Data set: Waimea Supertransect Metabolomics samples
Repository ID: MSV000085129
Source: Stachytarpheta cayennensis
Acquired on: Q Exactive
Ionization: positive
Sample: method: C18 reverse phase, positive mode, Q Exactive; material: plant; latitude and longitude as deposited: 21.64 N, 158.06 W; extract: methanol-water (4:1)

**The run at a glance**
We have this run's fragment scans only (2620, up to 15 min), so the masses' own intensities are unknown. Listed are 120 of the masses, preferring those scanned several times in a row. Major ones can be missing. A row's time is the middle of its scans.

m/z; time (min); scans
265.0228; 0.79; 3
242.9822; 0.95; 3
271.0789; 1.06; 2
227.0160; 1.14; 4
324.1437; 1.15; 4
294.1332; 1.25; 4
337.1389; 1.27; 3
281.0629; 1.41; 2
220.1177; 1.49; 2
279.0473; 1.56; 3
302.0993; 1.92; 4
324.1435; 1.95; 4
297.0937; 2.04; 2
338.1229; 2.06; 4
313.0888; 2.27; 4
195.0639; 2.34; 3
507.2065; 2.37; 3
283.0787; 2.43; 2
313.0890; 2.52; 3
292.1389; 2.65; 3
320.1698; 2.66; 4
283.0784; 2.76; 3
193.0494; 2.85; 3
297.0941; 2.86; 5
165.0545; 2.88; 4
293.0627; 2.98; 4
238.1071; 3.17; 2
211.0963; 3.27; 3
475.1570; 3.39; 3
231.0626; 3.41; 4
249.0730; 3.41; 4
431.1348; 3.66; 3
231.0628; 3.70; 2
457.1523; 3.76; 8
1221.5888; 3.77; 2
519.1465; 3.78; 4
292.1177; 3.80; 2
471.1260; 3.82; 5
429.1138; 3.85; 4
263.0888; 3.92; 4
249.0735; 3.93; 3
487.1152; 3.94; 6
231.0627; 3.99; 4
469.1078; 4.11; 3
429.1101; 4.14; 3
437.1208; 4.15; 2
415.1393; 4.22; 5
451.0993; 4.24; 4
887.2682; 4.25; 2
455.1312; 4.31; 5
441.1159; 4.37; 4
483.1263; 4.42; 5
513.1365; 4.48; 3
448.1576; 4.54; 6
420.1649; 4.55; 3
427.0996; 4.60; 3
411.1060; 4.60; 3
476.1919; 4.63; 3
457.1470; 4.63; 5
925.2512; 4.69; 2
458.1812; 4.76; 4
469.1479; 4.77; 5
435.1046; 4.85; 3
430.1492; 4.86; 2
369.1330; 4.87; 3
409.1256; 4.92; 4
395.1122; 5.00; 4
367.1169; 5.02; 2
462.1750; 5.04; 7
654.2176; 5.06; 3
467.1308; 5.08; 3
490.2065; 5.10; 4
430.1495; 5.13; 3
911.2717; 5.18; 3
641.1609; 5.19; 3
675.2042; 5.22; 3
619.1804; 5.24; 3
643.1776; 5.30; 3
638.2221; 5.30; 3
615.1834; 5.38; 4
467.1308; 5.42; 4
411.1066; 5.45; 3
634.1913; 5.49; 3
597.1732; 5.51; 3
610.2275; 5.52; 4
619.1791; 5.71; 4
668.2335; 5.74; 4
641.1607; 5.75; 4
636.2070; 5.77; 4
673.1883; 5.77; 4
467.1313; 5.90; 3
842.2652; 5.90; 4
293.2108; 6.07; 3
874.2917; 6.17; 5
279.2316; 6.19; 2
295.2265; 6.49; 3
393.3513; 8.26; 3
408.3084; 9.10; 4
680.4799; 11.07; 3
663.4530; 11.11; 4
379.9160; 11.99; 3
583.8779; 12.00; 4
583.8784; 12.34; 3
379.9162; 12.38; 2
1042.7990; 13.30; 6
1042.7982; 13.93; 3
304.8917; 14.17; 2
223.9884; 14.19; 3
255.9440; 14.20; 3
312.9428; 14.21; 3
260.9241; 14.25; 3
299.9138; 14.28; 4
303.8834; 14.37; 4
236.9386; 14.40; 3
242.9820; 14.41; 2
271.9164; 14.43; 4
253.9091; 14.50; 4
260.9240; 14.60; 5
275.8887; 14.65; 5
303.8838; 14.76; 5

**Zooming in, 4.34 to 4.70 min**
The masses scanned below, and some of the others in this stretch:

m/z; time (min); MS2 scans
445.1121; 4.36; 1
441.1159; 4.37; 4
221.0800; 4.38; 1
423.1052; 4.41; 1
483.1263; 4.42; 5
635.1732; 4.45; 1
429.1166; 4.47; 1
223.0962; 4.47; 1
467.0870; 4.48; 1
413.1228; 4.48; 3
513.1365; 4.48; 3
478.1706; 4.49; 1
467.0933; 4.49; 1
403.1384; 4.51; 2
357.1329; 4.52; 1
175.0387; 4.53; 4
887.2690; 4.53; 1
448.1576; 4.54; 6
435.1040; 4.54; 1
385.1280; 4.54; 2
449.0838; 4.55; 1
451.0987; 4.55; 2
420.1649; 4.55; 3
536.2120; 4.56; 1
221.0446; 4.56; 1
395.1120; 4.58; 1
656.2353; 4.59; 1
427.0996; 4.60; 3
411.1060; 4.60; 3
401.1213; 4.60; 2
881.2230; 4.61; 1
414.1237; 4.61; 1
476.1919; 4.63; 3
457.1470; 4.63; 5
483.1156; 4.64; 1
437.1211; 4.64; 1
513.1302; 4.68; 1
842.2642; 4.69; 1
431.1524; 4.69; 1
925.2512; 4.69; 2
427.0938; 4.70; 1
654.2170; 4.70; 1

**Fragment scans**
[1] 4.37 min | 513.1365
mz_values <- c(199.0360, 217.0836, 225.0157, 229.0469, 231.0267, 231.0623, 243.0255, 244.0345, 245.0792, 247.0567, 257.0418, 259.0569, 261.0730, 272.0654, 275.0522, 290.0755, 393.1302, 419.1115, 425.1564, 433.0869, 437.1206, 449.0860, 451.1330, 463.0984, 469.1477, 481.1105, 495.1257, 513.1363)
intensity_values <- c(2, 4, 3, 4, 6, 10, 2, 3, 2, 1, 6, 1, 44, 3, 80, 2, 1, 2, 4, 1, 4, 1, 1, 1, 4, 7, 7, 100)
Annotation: C24H26NaO11+; most likely C24H26O11 as [M+Na]+. No structure assigned. Confidence 0.93.
Peak formulas, by exact mass:
- 217.0836 C11H14NaO3+
- 229.0469 C11H10NaO4+
- 231.0267 C10H8NaO5+
- 231.0623 C11H12NaO4+
- 257.0418 C12H10NaO5+
- 261.0730 C12H14NaO5+
- 275.0522 C12H12NaO6+
- 437.1206 C22H22NaO8+ (C2H4O3 lost)
- 469.1477 C23H26NaO9+ (CO2 lost)
- 481.1105 C23H22NaO10+ (CH4O lost)
- 495.1257 C24H24NaO10+ (H2O lost)
- 513.1363 precursor

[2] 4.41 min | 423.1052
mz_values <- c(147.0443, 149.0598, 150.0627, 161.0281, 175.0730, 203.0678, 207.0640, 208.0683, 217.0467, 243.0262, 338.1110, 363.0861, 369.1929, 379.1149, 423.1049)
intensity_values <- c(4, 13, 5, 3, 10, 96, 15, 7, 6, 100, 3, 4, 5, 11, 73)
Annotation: C21H20NaO8+; most likely C21H20O8 as [M+Na]+. No structure assigned. Confidence 0.94.
Peak formulas, by exact mass:
- 147.0443 C9H7O2+
- 149.0598 C9H9O2+
- 175.0730 C9H12NaO2+
- 203.0678 C10H12NaO3+
- 207.0640 C9H12NaO4+
- 217.0467 C10H10NaO4+
- 243.0262 C11H8NaO5+
- 363.0861 C21H15O6+
- 379.1149 C20H20NaO6+ (CO2 lost)
- 423.1049 precursor

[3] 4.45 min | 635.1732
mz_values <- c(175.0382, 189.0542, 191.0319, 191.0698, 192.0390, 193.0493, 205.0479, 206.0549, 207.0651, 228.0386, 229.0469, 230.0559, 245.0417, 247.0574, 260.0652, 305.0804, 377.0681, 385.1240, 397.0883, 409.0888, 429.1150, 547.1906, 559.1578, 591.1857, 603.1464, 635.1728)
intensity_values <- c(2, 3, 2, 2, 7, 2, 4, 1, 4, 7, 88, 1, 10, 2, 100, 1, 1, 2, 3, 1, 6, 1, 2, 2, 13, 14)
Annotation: Tentative composition C31H32NaO13+. Confidence 0.66.
Peak formulas, by exact mass:
- 229.0469 C11H10NaO4+
- 245.0417 C11H10NaO5+
- 260.0652 C12H13NaO5+•
- 635.1728 precursor

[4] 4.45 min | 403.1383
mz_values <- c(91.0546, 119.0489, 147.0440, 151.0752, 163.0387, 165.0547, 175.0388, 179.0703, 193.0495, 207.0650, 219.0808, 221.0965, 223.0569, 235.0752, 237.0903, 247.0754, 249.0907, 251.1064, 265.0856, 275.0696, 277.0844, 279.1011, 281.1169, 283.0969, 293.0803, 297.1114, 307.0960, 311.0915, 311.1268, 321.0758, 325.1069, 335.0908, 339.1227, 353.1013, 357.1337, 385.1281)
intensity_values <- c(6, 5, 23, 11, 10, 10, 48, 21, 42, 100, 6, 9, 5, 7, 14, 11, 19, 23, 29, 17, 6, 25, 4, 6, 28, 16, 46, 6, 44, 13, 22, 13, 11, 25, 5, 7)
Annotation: C21H23O8+; most likely C21H22O8 as [M+H]+. No structure assigned. Confidence 0.87.
Peak formulas, by exact mass:
- 91.0546 C7H7+
- 119.0489 C8H7O+
- 147.0440 C9H7O2+
- 151.0752 C9H11O2+
- 163.0387 C9H7O3+
- 165.0547 C9H9O3+
- 175.0388 C10H7O3+
- 179.0703 C10H11O3+
- 193.0495 C10H9O4+
- 207.0650 C11H11O4+
- 219.0808 C16H11O+
- 221.0965 C16H13O+
- 235.0752 C16H11O2+
- 249.0907 C17H13O2+
- 251.1064 C17H15O2+
- 265.0856 C17H13O3+
- 281.1169 C18H17O3+
- 283.0969 C17H15O4+
- 311.0915 C18H15O5+ (C3H8O3 lost)
- 321.0758 C19H13O5+
- 325.1069 C19H17O5+ (C2H6O3 lost)
- 339.1227 C20H19O5+ (CH2O2 + H2O lost)
- 357.1337 C20H21O6+ (CH2O2 lost)
- 385.1281 C21H21O7+ (H2O lost)

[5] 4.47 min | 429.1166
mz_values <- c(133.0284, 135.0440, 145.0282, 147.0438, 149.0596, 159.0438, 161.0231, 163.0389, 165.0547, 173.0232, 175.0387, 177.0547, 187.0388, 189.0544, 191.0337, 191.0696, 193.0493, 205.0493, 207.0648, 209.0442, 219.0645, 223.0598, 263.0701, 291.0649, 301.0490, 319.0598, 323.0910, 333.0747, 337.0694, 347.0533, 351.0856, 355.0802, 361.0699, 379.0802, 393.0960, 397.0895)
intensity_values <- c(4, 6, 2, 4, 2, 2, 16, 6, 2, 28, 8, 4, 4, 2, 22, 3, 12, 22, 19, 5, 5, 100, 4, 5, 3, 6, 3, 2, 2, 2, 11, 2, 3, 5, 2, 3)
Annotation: Reads as metal adduct ion. Confidence 0.65.

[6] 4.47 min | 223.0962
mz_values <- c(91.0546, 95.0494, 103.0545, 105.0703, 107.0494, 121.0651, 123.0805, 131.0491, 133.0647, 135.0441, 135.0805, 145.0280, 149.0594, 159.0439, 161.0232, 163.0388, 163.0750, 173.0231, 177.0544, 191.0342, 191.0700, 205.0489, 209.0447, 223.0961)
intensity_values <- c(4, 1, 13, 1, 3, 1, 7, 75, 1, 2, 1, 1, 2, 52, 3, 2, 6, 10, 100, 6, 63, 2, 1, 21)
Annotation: C12H15O4+; most likely C12H14O4 as [M+H]+. No structure assigned. Confidence 0.91.
Possible structures for C12H14O4 [M+H]+ (probability):
- 0.06 dimethyl 2-benzylpropanedioate, COC(=O)C(Cc1ccccc1)C(=O)OC
- 0.04 dimethyl 3,3a,6,6a-tetrahydropentalene-1,4-dicarboxylate, COC(=O)C1=CCC2C(C(=O)OC)=CCC12
- 0.90 none of these
Peak formulas, by exact mass:
- 91.0546 C7H7+
- 103.0545 C8H7+
- 123.0805 C8H11O+
- 131.0491 C9H7O+ (C3H8O3 lost)
- 159.0439 C10H7O2+
- 163.0750 C10H11O2+ (C2H4O2 lost)
- 177.0544 C10H9O3+ (C2H6O lost)
- 191.0700 C11H11O3+ (CH4O lost)
- 223.0961 precursor

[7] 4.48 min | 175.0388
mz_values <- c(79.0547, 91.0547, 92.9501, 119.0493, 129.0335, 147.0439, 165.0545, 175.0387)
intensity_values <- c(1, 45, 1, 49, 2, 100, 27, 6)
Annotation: The ion is C10H7O3+. Confidence 1.00.
Peak formulas, by exact mass:
- 91.0547 C7H7+ (C3O3 lost)
- 119.0493 C8H7O+ (C2O2 lost)
- 147.0439 C9H7O2+ (CO lost)
- 175.0387 precursor

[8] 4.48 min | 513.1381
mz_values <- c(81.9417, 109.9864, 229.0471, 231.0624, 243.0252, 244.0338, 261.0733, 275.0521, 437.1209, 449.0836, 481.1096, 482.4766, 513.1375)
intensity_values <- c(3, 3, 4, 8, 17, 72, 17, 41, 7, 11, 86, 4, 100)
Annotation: Tentative composition C24H26NaO11+. A better scan would help confirm this.

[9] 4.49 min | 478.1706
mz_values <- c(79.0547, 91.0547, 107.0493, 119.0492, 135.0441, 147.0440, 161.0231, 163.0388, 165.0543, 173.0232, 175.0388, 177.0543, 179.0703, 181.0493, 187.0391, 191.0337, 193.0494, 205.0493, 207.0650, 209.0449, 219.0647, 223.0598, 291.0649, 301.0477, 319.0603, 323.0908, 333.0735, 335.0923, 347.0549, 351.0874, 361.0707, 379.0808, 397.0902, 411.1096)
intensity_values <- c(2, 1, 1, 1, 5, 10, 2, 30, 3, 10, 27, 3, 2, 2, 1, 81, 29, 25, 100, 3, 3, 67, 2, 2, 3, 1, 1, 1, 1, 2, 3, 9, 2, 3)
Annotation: C23H28NO10+; most likely C23H24O10 as [M+NH4]+. No structure assigned. Confidence 0.98.
Peak formulas, by exact mass:
- 135.0441 C8H7O2+
- 147.0440 C9H7O2+
- 163.0388 C9H7O3+
- 175.0388 C10H7O3+
- 191.0337 C10H7O4+
- 193.0494 C10H9O4+
- 205.0493 C11H9O4+
- 207.0650 C11H11O4+
- 223.0598 C11H11O5+

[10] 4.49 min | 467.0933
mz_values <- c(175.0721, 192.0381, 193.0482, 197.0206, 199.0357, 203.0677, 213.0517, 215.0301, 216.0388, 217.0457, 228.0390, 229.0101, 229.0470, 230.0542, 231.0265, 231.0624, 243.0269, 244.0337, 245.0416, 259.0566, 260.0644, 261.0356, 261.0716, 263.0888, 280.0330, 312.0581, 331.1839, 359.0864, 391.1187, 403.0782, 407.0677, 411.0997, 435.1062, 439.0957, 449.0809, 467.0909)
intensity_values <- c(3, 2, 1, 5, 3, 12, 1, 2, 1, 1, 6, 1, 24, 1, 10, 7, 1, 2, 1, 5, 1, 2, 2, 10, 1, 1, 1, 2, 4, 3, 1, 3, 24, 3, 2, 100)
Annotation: Neutral losses: CH2O2 + H2O to 403.0782. Ranked ion formulas (unconfirmed): C20H23N2O7S2+ 0.34.

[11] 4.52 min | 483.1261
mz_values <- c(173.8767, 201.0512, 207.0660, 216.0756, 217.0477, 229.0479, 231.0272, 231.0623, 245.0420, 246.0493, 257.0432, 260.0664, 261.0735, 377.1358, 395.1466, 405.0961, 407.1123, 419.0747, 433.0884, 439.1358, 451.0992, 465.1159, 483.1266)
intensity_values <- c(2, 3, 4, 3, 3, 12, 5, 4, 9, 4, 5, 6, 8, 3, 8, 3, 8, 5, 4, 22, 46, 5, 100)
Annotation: Elutes with scan 9, and together they fit one molecule, C23H24O10, as [M+NH4]+ there and [M+Na]+ here. So this ion is probably C23H24NaO10+.

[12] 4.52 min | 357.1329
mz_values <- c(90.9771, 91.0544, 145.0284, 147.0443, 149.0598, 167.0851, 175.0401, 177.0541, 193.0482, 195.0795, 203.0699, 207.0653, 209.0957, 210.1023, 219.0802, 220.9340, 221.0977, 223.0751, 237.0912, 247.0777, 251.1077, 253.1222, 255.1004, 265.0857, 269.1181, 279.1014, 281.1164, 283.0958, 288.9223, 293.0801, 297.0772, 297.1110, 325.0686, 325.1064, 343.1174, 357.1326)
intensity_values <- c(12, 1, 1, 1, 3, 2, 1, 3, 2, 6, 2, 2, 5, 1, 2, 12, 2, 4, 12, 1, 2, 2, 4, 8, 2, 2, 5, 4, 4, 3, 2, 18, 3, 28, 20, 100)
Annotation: The ion is C20H21O6+.

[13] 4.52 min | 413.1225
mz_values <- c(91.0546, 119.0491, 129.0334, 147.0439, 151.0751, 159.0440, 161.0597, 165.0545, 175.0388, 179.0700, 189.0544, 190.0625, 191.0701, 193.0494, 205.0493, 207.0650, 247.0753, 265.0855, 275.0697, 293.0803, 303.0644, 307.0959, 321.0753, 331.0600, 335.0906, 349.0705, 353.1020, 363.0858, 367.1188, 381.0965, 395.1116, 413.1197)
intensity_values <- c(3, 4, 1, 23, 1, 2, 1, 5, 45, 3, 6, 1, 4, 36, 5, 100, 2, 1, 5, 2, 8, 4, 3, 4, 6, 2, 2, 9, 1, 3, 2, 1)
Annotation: Tentative composition C22H21O8+. Confidence 0.59.
Peak formulas, by exact mass:
- 147.0439 C9H7O2+
- 165.0545 C9H9O3+
- 175.0388 C10H7O3+
- 189.0544 C11H9O3+
- 191.0701 C11H11O3+
- 193.0494 C10H9O4+
- 205.0493 C11H9O4+
- 207.0650 C11H11O4+
- 413.1197 precursor

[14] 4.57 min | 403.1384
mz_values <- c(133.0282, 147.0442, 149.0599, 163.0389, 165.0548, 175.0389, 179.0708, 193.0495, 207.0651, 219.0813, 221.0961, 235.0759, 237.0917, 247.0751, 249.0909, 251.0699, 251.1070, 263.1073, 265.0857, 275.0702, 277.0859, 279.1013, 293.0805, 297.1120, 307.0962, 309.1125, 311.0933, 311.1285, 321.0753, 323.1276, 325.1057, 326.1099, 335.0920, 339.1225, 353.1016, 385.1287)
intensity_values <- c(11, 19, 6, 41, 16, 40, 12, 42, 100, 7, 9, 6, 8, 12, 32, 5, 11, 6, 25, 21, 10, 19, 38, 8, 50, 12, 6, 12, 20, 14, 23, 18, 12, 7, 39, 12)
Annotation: C21H23O8+; most likely C21H22O8 as [M+H]+. No structure assigned. Confidence 0.87.
Peak formulas, by exact mass:
- 133.0282 C8H5O2+
- 147.0442 C9H7O2+
- 149.0599 C9H9O2+
- 163.0389 C9H7O3+
- 165.0548 C9H9O3+
- 175.0389 C10H7O3+
- 179.0708 C10H11O3+
- 193.0495 C10H9O4+
- 207.0651 C11H11O4+
- 219.0813 C16H11O+
- 221.0961 C16H13O+
- 235.0759 C16H11O2+
- 237.0917 C16H13O2+
- 249.0909 C17H13O2+
- 251.0699 C16H11O3+
- 251.1070 C17H15O2+
- 263.1073 C18H15O2+
- 265.0857 C17H13O3+
- 275.0702 C18H11O3+
- 277.0859 C18H13O3+
- 279.1013 C18H15O3+
- 293.0805 C18H13O4+
- 297.1120 C18H17O4+
- 307.0962 C19H15O4+
- 309.1125 C19H17O4+ (C2H6O4 lost)
- 311.1285 C19H19O4+ (C2H4O4 lost)
- 323.1276 C20H19O4+ (CH4O4 lost)
- 335.0920 C20H15O5+
- 339.1225 C20H19O5+ (CH2O2 + H2O lost)
- 353.1016 C20H17O6+
- 385.1287 C21H21O7+ (H2O lost)

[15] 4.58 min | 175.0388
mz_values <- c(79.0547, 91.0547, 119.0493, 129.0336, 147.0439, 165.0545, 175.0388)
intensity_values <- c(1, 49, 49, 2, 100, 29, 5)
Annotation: The ion is C10H7O3+. Confidence 1.00.
Peak formulas, by exact mass:
- 91.0547 C7H7+ (C3O3 lost)
- 119.0493 C8H7O+ (C2O2 lost)
- 147.0439 C9H7O2+ (CO lost)
- 175.0388 precursor

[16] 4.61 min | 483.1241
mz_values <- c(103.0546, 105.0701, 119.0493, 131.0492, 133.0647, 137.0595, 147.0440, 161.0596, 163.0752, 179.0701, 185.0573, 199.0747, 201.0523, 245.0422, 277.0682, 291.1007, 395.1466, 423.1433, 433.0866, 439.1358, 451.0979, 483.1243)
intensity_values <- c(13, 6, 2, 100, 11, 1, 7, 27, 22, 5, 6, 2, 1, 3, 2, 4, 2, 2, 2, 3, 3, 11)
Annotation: Elutes with scan 9, and together they fit one molecule, C23H24O10, as [M+NH4]+ there and [M+Na]+ here. From this scan alone: Small ions: 133.0647 C9H9O+, 105.0701 C8H9+, 103.0546 C8H7+.

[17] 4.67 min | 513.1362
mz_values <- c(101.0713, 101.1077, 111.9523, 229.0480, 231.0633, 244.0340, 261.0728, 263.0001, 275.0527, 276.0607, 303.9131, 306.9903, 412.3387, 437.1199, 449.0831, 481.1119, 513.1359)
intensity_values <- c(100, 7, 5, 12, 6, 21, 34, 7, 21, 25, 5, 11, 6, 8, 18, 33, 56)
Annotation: Tentative composition C24H26NaO11+.

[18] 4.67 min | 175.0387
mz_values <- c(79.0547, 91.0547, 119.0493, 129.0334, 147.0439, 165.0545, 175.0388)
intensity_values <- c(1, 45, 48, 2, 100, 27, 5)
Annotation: The ion is C10H7O3+. Confidence 1.00.
Peak formulas, by exact mass:
- 91.0547 C7H7+ (C3O3 lost)
- 119.0493 C8H7O+ (C2O2 lost)
- 147.0439 C9H7O2+ (CO lost)
- 175.0388 precursor

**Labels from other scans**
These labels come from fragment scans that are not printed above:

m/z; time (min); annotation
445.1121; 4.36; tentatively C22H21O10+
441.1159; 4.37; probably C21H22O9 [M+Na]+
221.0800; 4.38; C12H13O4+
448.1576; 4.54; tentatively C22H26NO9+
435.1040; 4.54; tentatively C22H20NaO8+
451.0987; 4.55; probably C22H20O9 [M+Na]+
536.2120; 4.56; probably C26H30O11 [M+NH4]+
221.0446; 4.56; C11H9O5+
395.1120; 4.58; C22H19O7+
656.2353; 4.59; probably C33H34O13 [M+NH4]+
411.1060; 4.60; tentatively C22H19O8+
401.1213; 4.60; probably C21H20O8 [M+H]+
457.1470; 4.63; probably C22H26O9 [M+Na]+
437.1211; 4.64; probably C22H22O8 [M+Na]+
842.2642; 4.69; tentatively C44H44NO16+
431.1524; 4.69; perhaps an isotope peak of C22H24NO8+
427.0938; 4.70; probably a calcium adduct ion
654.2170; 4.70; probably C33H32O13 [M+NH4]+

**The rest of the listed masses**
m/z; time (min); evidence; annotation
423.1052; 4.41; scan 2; probably C21H20O8 [M+Na]+
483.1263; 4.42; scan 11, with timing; probably [M+Na]+ of the molecule that gives 478.1706 (C23H24O10)
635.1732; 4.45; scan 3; tentatively C31H32NaO13+
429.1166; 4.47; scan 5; probably a metal adduct ion
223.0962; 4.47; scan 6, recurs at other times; probably C12H14O4 [M+H]+ (perhaps background, or a peak's tail)
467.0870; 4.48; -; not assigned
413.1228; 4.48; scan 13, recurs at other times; tentatively C22H21O8+ (perhaps background, or a peak's tail)
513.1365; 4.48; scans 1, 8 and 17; probably C24H26O11 [M+Na]+
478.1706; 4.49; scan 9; probably C23H24O10 [M+NH4]+
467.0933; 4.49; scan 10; not assigned
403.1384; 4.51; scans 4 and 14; probably C21H22O8 [M+H]+
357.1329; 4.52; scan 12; probably C20H21O6+
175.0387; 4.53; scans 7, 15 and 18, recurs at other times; C10H7O3+ (perhaps background, or a peak's tail)
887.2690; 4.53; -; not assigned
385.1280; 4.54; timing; probably [M+H-H2O]+ of the molecule that gives 403.1384 (C21H22O8)
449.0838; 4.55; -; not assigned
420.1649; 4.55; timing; probably [M+NH4]+ of the molecule that gives 403.1384 (C21H22O8)
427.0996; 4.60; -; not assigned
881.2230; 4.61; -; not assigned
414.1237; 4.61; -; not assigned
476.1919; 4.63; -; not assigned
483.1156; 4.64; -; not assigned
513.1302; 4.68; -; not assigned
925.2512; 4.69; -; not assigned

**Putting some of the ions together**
- At 4.49 min, 2 masses probably come from one molecule, C23H24O10: 478.1706 [M+NH4]+ and 483.1263 [M+Na]+.
- At 4.51 min, 3 masses probably come from one molecule, C21H22O8: 403.1384 [M+H]+, 420.1649 [M+NH4]+ and 385.1280 [M+H-H2O]+.